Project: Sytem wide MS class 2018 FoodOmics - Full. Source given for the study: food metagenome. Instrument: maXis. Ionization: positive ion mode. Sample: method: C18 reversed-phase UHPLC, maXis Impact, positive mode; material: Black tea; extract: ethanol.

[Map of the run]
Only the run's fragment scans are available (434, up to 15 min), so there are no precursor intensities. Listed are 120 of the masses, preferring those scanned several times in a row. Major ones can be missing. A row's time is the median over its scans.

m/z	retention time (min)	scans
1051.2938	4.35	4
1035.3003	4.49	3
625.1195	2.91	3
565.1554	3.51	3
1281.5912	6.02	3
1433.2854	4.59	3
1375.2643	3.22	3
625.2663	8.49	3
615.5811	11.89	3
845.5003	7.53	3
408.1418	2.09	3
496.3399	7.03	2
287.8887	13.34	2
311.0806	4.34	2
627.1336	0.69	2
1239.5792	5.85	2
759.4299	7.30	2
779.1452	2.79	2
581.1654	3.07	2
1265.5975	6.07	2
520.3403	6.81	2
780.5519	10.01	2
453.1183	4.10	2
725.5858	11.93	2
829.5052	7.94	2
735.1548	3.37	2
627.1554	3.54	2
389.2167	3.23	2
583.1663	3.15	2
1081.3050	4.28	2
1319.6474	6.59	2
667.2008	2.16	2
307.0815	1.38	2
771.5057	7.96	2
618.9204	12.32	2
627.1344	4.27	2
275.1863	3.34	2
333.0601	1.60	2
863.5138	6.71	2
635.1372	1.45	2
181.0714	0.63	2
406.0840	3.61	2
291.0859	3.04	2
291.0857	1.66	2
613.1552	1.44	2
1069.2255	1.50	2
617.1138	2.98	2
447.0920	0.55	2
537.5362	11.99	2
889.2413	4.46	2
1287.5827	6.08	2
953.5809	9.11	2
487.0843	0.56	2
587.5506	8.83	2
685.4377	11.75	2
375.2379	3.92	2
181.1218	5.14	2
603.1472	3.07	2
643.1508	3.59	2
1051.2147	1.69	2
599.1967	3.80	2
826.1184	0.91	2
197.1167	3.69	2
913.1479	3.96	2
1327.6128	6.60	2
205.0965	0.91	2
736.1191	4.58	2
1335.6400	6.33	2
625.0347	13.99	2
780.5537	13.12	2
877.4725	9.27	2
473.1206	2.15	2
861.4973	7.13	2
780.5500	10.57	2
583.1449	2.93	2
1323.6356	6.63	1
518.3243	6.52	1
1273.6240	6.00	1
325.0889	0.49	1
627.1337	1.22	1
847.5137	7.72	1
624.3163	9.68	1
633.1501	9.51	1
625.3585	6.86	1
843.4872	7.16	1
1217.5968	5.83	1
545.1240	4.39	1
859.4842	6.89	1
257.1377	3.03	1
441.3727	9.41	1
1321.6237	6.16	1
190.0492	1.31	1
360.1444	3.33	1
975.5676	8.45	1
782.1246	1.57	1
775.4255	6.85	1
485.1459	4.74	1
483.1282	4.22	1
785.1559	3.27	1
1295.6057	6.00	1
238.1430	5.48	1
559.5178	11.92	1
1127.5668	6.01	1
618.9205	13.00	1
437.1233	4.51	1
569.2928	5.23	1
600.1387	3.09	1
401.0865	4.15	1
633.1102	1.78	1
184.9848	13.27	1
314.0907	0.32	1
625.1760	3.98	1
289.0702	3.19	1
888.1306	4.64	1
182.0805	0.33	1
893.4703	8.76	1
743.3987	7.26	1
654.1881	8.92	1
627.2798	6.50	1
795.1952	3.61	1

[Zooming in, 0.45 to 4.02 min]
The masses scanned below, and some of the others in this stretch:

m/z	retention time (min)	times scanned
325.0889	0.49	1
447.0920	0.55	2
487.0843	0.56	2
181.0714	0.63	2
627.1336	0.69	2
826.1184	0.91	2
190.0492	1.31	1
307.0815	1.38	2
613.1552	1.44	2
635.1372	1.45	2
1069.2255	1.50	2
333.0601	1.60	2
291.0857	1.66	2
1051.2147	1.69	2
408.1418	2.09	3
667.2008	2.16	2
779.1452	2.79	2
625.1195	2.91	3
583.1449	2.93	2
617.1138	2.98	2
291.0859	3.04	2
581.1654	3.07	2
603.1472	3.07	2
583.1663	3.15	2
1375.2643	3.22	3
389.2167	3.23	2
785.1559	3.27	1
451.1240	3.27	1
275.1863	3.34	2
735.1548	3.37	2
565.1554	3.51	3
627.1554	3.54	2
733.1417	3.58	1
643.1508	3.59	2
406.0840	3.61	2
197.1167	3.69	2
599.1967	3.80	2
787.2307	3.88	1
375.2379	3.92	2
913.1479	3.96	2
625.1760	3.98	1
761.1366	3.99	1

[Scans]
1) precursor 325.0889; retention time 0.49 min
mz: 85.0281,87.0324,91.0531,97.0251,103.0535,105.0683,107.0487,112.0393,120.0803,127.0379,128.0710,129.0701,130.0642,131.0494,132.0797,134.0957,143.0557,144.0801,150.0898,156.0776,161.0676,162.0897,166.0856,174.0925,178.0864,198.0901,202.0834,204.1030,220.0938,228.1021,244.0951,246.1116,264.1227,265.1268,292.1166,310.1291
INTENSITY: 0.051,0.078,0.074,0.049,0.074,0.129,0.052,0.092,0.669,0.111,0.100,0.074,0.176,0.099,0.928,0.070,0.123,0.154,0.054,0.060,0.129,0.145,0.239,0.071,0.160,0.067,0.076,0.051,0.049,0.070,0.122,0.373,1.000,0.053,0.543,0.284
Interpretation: Fragments with one fitting formula: 144.0801 C10H10N+, 129.0701 C10H9+, 128.0710 C6H10NO2+, 120.0803 C8H10N+, 112.0393 C5H6NO2+, 85.0281 C4H5O2+. Commonly read as 120.0803 (phenylalanine immonium), though other structures fit.

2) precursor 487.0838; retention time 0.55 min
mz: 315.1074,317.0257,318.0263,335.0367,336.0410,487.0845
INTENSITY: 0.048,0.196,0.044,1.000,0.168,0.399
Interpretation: Best ion formula, uncertain: C21H20NaO12+. (p = 0.83)

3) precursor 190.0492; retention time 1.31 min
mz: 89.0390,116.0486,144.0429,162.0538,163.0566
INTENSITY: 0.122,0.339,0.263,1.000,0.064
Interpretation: [M+H]+ of C10H7NO3, probably Kynurenic acid, O=C(O)c1cc(=O)c2ccccc2[nH]1. (p = 0.79). Likely class: Quinolines and derivatives.
Possible structures for C10H7NO3 [M+H]+ (probability): Kynurenic acid, O=C(O)c1cc(=O)c2ccccc2[nH]1 (79%) | 8-hydroxy-2-quinolinecarboxylic acid, O=C(O)c1ccc2cccc(O)c2n1 (5%) | not listed (16%)
Peaks: 89.0390 C7H5+ | 116.0486 C8H6N+ loss of C2H2O3 | 144.0429 C9H6NO+ loss of CH2O2 | 162.0538 C9H8NO2+ loss of CO

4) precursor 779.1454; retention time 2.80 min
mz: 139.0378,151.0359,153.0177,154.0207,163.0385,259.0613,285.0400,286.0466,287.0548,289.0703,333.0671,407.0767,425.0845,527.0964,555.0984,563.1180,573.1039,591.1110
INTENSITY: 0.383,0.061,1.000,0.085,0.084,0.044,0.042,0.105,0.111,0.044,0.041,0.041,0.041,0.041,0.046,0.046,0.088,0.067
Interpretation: Ion C37H31O19+, likely [M+H]+ of C37H30O19; structure open. (p = 0.83).
Possible structures for C37H30O19 [M+H]+ (probability): O=C(OC1Cc2c(O)cc(O)cc2OC1C1=CC(=O)C2(O)Oc3c(O)c(O)cc(C4Oc5cc(O)cc(O)c5CC4O)c3C1C2(O)O)c1cc(O)c(O)c(O)c1 (6%) | O=C(OC1Cc2c(O)cc(O)cc2OC1c1cc(O)c(O)c2c1C1C(C3Oc4cc(O)cc(O)c4CC3O)=CC(=O)C(O)(O2)C1(O)O)c1cc(O)c(O)c(O)c1 (5%) | not listed (89%)
Peaks: 139.0378 C7H7O3+ | 153.0177 C7H5O4+ | 163.0385 C9H7O3+ | 259.0613 C14H11O5+ | 285.0400 C15H9O6+ | 287.0548 C15H11O6+ | 289.0703 C15H13O6+ | 425.0845 C22H17O9+ | 555.0984 C23H23O16+ | 591.1110 C30H23O13+

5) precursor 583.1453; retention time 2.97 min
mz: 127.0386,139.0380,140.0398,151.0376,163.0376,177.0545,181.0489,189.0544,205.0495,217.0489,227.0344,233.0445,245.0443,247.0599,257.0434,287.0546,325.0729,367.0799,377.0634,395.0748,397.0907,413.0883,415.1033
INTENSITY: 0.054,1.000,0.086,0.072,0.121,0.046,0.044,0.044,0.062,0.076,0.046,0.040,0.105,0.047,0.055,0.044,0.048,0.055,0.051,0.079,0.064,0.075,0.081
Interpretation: Ion C29H27O13+, likely [M+H]+ of C29H26O13; structure open. (p = 0.88). Likely class: Flavonoids.
Peaks: 127.0386 C6H7O3+ | 139.0380 C7H7O3+ | 151.0376 C8H7O3+ | 163.0376 C9H7O3+ | 177.0545 C10H9O3+ | 181.0489 C9H9O4+ | 189.0544 C11H9O3+ | 205.0495 C11H9O4+ | 217.0489 C12H9O4+ | 227.0344 C13H7O4+ | 233.0445 C12H9O5+ | 245.0443 C13H9O5+ | 247.0599 C13H11O5+ | 257.0434 C14H9O5+ | 287.0546 C15H11O6+ | 325.0729 C11H17O11+ | 367.0799 C20H15O7+ | 377.0634 C21H13O7+ | 395.0748 C21H15O8+ | 397.0907 C21H17O8+ | 413.0883 C21H17O9+ | 415.1033 C21H19O9+

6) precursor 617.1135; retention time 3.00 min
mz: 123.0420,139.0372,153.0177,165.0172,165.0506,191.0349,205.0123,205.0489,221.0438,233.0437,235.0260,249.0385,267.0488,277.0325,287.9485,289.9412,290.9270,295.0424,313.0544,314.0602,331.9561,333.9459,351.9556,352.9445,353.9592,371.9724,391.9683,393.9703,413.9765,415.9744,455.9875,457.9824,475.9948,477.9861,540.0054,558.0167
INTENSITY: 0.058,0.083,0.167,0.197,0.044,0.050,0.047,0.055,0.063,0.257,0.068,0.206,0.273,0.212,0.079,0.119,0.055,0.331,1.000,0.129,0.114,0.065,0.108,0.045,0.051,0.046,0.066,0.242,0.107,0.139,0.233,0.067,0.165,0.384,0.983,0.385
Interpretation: Ion C28H25O16+, likely [M+H]+ of C28H24O16; structure open.

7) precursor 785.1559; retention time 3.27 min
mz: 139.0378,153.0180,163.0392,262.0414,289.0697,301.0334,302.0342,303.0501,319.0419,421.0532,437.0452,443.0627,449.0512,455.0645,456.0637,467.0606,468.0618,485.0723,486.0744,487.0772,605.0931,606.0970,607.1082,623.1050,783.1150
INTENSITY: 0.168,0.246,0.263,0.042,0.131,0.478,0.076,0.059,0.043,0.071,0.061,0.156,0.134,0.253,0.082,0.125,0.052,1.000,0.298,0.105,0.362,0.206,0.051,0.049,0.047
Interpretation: Ion C36H33O20+, likely [M+H]+ of C36H32O20; structure open. (p = 0.73).
Possible structures for C36H32O20 [M+H]+ (probability): Desgalloyl theaflavonin, O=c1c(OC2OC(CO)C(O)C(O)C2O)c(-c2cc(O)c(O)c(O)c2-c2c(C3Oc4cc(O)cc(O)c4CC3O)cc(O)c(O)c2O)oc2cc(O)cc(O)c12 (34%) | not listed (66%)
Peaks: 139.0378 C7H7O3+ | 153.0180 C7H5O4+ | 163.0392 C9H7O3+ | 289.0697 C15H13O6+ | 301.0334 C15H9O7+ | 303.0501 C15H11O7+ | 319.0419 C15H11O8+ | 421.0532 C22H13O9+ | 437.0452 C22H13O10+ | 455.0645 C15H19O16+

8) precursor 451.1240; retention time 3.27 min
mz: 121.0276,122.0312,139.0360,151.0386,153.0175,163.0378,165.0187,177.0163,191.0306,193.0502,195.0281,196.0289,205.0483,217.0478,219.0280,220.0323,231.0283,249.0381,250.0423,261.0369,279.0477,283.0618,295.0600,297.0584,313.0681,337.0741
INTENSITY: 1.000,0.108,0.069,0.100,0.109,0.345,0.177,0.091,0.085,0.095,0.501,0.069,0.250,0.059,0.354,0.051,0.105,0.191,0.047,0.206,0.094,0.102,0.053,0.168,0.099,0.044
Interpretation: [M+H]+ of C21H22O11; best candidate, uncertain: 6C-glucosyl-2-hydroxynaringenin, O=C(CC(=O)c1c(O)cc(O)c(C2OC(CO)C(O)C(O)C2O)c1O)c1ccc(O)cc1. (p = 0.56).
Possible structures for C21H22O11 [M+H]+ (probability): 6C-glucosyl-2-hydroxynaringenin, O=C(CC(=O)c1c(O)cc(O)c(C2OC(CO)C(O)C(O)C2O)c1O)c1ccc(O)cc1 (56%) | O=C1CC(O)(c2ccc(O)cc2)Oc2c1c(O)cc(O)c2C1OC(CO)C(O)C(O)C1O (5%) | not listed (39%)
Peaks: 121.0276 C7H5O2+ | 151.0386 C8H7O3+ | 153.0175 C7H5O4+ | 163.0378 C9H7O3+ | 165.0187 C8H5O4+ | 177.0163 C9H5O4+ | 193.0502 C10H9O4+ | 195.0281 C9H7O5+ | 205.0483 C11H9O4+ | 217.0478 C12H9O4+ | 219.0280 C11H7O5+ | 231.0283 C12H7O5+ | 249.0381 C12H9O6+ | 261.0369 C13H9O6+ | 279.0477 C13H11O7+ | 297.0584 C13H13O8+ | 313.0681 C17H13O6+ | 337.0741 C12H17O11+

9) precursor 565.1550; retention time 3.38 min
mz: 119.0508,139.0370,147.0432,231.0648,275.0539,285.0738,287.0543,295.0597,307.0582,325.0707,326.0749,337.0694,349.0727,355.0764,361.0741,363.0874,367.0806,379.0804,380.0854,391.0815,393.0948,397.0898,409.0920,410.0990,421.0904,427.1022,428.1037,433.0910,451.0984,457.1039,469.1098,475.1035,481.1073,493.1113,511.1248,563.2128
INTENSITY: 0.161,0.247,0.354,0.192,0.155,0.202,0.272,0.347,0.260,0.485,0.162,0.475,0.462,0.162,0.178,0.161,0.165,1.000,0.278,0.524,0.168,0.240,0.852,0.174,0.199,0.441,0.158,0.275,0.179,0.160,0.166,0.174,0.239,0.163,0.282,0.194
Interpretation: Ion formula C26H29O14+; adduct and structure open. (p = 1.00). Likely class: Flavonoids.
Peaks: 139.0370 C7H7O3+ | 147.0432 C9H7O2+ | 231.0648 C13H11O4+ | 275.0539 C14H11O6+ | 285.0738 C16H13O5+ | 287.0543 C15H11O6+ | 295.0597 C17H11O5+ | 307.0582 C18H11O5+ | 325.0707 C18H13O6+ | 337.0694 C19H13O6+ | 349.0727 C13H17O11+ | 361.0741 C14H17O11+ | 363.0874 C14H19O11+ | 367.0806 C20H15O7+ | 397.0898 C21H17O8+ | 421.0904 C23H17O8+ | 427.1022 C22H19O9+ | 433.0910 C24H17O8+ | 451.0984 C24H19O9+ | 469.1098 C24H21O10+ | 481.1073 C25H21O10+ | 493.1113 C26H21O10+ | 511.1248 C26H23O11+ loss of 3 H2O

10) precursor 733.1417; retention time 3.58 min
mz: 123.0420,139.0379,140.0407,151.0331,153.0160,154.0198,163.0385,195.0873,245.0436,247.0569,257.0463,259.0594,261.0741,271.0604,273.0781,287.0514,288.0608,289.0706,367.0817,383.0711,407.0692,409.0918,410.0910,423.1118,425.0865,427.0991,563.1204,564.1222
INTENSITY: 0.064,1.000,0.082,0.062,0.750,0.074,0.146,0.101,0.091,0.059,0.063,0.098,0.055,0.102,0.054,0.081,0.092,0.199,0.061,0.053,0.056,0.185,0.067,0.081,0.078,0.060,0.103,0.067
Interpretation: Ion C36H29O17+, likely [M+H]+ of C36H28O17; structure open. (p = 0.88).
Possible structures for C36H28O17 [M+H]+ (probability): O=C(OC1Cc2c(O)cc(O)cc2OC1c1cc(O)c(O)c2c1C1C(C3Oc4cc(O)cc(O)c4CC3O)=CC(=O)C1(O)O2)c1cc(O)c(O)c(O)c1 (40%) | O=C(OC1Cc2c(O)cc(O)cc2OC1c1cc(O)c(O)c2c1C1C(=O)C(O)=CC1(C1Oc3cc(O)cc(O)c3CC1O)O2)c1cc(O)c(O)c(O)c1 (10%) | O=C(OC1Cc2c(O)cc(O)cc2OC1C12C=C(O)C(=O)C1c1c(C3Oc4cc(O)cc(O)c4CC3O)cc(O)c(O)c1O2)c1cc(O)c(O)c(O)c1 (8%) | O=C(OC1Cc2c(O)cc(O)cc2OC1c1cc2c(c(O)c1O)OC1(O)C(=O)C=C(C3Oc4cc(O)cc(O)c4CC3O)C21)c1cc(O)c(O)c(O)c1 (6%) | not listed (36%)
Peaks: 139.0379 C7H7O3+ | 163.0385 C9H7O3+ | 245.0436 C13H9O5+ | 247.0569 C13H11O5+ | 259.0594 C14H11O5+ | 261.0741 C14H13O5+ | 271.0604 C15H11O5+ | 287.0514 C15H11O6+ | 289.0706 C15H13O6+ | 367.0817 C20H15O7+ | 409.0918 C22H17O8+ | 425.0865 C22H17O9+ | 427.0991 C22H19O9+ | 563.1204 C29H23O12+

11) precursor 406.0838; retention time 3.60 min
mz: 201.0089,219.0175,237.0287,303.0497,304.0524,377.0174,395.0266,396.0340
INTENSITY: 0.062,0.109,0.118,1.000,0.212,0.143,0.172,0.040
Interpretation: Formula candidates: C12H24NO10S2+ 0.22.

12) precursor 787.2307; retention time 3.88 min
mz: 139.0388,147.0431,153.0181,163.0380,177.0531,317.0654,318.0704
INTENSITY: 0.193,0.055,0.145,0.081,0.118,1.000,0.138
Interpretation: [M+H]+ of C34H42O21; a weak lead is COc1cc(-c2oc3cc(OC4OC(COC5OC(C)C(O)C(O)C5O)C(O)C(O)C4O)cc(O)c3c(=O)c2OC2OC(CO)C(O)C(O)C2O)ccc1O or something close to it. (p = 0.52). Likely class: Flavonoids.
Peaks: 139.0388 C7H7O3+ | 147.0431 C9H7O2+ | 153.0181 C7H5O4+ | 163.0380 C9H7O3+ | 177.0531 C10H9O3+ | 317.0654 C16H13O7+

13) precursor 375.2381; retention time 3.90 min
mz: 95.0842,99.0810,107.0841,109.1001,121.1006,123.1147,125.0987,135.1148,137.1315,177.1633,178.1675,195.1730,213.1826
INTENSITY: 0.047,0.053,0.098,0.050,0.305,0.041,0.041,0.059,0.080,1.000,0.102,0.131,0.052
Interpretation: [M+H]+ of C19H34O7; a weak lead is Tsangane L 3-glucoside, CC1=C(CCC(C)O)C(C)(C)CC(OC2OC(CO)C(O)C(O)C2O)C1 or something close to it. (p = 0.65). Likely class: Prenol lipids.
Possible structures for C19H34O7 [M+H]+ (probability): Tsangane L 3-glucoside, CC1=C(CCC(C)O)C(C)(C)CC(OC2OC(CO)C(O)C(O)C2O)C1 (34%) | CC1=C(CCC(C)OC2OC(CO)C(O)C(O)C2O)C(C)(C)CC(O)C1 (12%) | not listed (54%)
Peaks: 95.0842 C7H11+ | 99.0810 C6H11O+ | 107.0841 C8H11+ | 109.1001 C8H13+ | 121.1006 C9H13+ | 135.1148 C10H15+ | 137.1315 C10H17+ | 177.1633 C13H21+ | 195.1730 C13H23O+ | 213.1826 C13H25O2+

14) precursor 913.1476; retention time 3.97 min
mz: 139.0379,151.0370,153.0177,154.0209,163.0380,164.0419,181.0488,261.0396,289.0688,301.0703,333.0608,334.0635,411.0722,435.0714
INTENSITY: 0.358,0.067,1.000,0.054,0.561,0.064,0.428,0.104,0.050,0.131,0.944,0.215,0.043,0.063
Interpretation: Best ion formula, uncertain: C44H33O22+. (p = 0.77).
Possible structures for C44H32O22 [M+H]+ (probability): O=C1C(O)=CC2(C3Oc4cc(O)cc(O)c4CC3OC(=O)c3cc(O)c(O)c(O)c3)C(=C1O)C(=O)C1(O)C(=O)C=C(C3Oc4cc(O)cc(O)c4CC3OC(=O)c3cc(O)c(O)c(O)c3)C12 (21%) | O=C1OC2Cc3c(O)cc(O)c(c3OC2c2cc(O)c(O)c(O)c2)C2c3c(O)cc(O)cc3OC(c3cc(O)c(O)c(O)c3Oc3cc1cc(O)c3O)C2OC(=O)c1cc(O)c(O)c(O)c1 (9%) | O=C(OC1Cc2c(O)cc3c(c2OC1c1cc(O)c(O)c(O)c1)C1c2c(O)cc(O)cc2OC(c2cc(O)c(O)c(O)c2)(O3)C1OC(=O)c1cc(O)c(O)c(O)c1)c1cc(O)c(O)c(O)c1 (8%) | O=C(OC1Cc2c(O)cc(O)cc2OC1C1=CC(=O)C2(O)C(=O)c3c(C4Oc5cc(O)cc(O)c5CC4OC(=O)c4cc(O)c(O)c(O)c4)cc(O)c(O)c3OC12)c1cc(O)c(O)c(O)c1 (6%) | not listed (56%)
Peaks: 139.0379 C7H7O3+ | 151.0370 C8H7O3+ | 153.0177 C7H5O4+ | 163.0380 C9H7O3+ | 181.0488 C9H9O4+ | 261.0396 C13H9O6+ | 289.0688 C15H13O6+ | 301.0703 C16H13O6+ | 333.0608 C16H13O8+

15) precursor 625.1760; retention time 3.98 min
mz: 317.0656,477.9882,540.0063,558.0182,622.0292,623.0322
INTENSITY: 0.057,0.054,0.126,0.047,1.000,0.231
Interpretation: Ion formula C28H33O16+; adduct and structure open. Much of the strong signal is not assigned to this ion.

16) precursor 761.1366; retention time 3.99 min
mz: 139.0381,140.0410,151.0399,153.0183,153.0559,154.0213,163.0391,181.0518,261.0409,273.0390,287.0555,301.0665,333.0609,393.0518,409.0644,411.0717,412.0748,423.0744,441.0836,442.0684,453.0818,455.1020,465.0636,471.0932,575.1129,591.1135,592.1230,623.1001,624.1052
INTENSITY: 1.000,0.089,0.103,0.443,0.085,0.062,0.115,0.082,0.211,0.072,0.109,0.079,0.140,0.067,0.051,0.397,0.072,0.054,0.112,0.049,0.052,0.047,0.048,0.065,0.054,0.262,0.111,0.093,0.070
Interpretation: Best ion formula, uncertain: C37H29O18+. (p = 0.59).
Possible structures for C37H28O18 [M+H]+ (probability): O=C(OC1Cc2c(O)cc3c(c2OC1c1cc(O)c(O)c(O)c1)C1c2c(O)cc(O)cc2OC(c2cc(O)c(O)c(O)c2)(O3)C1O)c1cc(O)c(O)c(O)c1 (34%) | Theacitrin A, O=C1C(O)=CC2(C3Oc4cc(O)cc(O)c4CC3OC(=O)c3cc(O)c(O)c(O)c3)C(=C1O)C(=O)C1(O)C(=O)C=C(C3Oc4cc(O)cc(O)c4CC3O)C12 (8%) | not listed (58%)
Peaks: 139.0381 C7H7O3+ | 153.0183 C7H5O4+ | 163.0391 C9H7O3+ | 273.0390 C14H9O6+ | 287.0555 C15H11O6+ | 333.0609 C16H13O8+ | 465.0636 C20H17O13+ | 575.1129 C30H23O12+ | 591.1135 C30H23O13+ | 623.1001 C30H23O15+

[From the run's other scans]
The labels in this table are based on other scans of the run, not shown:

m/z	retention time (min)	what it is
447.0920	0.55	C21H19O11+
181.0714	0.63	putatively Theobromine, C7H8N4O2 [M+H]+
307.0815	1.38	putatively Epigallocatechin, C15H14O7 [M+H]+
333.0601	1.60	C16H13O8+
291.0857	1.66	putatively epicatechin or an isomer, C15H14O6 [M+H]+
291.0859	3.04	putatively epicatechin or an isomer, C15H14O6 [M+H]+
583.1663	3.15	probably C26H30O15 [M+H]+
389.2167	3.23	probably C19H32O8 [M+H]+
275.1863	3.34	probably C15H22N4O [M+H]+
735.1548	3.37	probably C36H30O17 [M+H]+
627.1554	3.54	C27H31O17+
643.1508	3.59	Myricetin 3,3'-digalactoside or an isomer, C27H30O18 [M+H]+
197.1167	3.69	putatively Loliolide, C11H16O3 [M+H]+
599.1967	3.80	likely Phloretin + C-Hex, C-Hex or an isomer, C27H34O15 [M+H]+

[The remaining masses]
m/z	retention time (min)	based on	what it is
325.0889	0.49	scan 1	unassigned
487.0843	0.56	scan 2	tentatively C21H20NaO12+
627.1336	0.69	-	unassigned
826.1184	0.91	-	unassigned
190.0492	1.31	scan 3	likely Kynurenic acid, C10H7NO3 [M+H]+
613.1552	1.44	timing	probably [2M+H]+ of the molecule that gives 307.0815 (putatively Epigallocatechin)
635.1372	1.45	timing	probably [2M+Na]+ of the molecule that gives 307.0815 (putatively Epigallocatechin)
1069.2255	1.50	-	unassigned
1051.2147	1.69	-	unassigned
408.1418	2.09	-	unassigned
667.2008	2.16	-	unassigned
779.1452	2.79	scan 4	probably C37H30O19 [M+H]+
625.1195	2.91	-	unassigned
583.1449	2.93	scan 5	probably C29H26O13 [M+H]+
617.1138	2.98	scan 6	probably C28H24O16 [M+H]+
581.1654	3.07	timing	probably [2M+H]+ of the molecule that gives 291.0859 (putatively epicatechin or an isomer)
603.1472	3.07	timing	probably [2M+Na]+ of the molecule that gives 291.0859 (putatively epicatechin or an isomer)
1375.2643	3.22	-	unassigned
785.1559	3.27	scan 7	probably C36H32O20 [M+H]+
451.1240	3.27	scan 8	tentatively 6C-glucosyl-2-hydroxynaringenin, C21H22O11 [M+H]+
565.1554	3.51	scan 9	C26H29O14+
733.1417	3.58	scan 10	probably C36H28O17 [M+H]+
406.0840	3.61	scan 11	unassigned
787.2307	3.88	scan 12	tentatively COc1cc(-c2oc3cc(OC4OC(COC5OC(C)C(O)C(O)C5O)C(O)C(O)C4O)cc(O)c3c(=O)c2OC2OC(CO)C(O)C(O)C2O)ccc1O or an isomer, C34H42O21 [M+H]+
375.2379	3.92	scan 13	tentatively Tsangane L 3-glucoside or an isomer, C19H34O7 [M+H]+
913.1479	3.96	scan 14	tentatively C44H33O22+
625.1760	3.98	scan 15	probably C28H33O16+ (the spectrum may be mixed)
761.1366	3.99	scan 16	tentatively C37H29O18+

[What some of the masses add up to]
- At 1.38 min, 3 masses probably come from one molecule, putatively Epigallocatechin (C15H14O7): 307.0815 [M+H]+, 613.1552 [2M+H]+ and 635.1372 [2M+Na]+.
- At 3.04 min, 3 masses probably come from one molecule, putatively epicatechin or an isomer (C15H14O6): 291.0859 [M+H]+, 581.1654 [2M+H]+ and 603.1472 [2M+Na]+.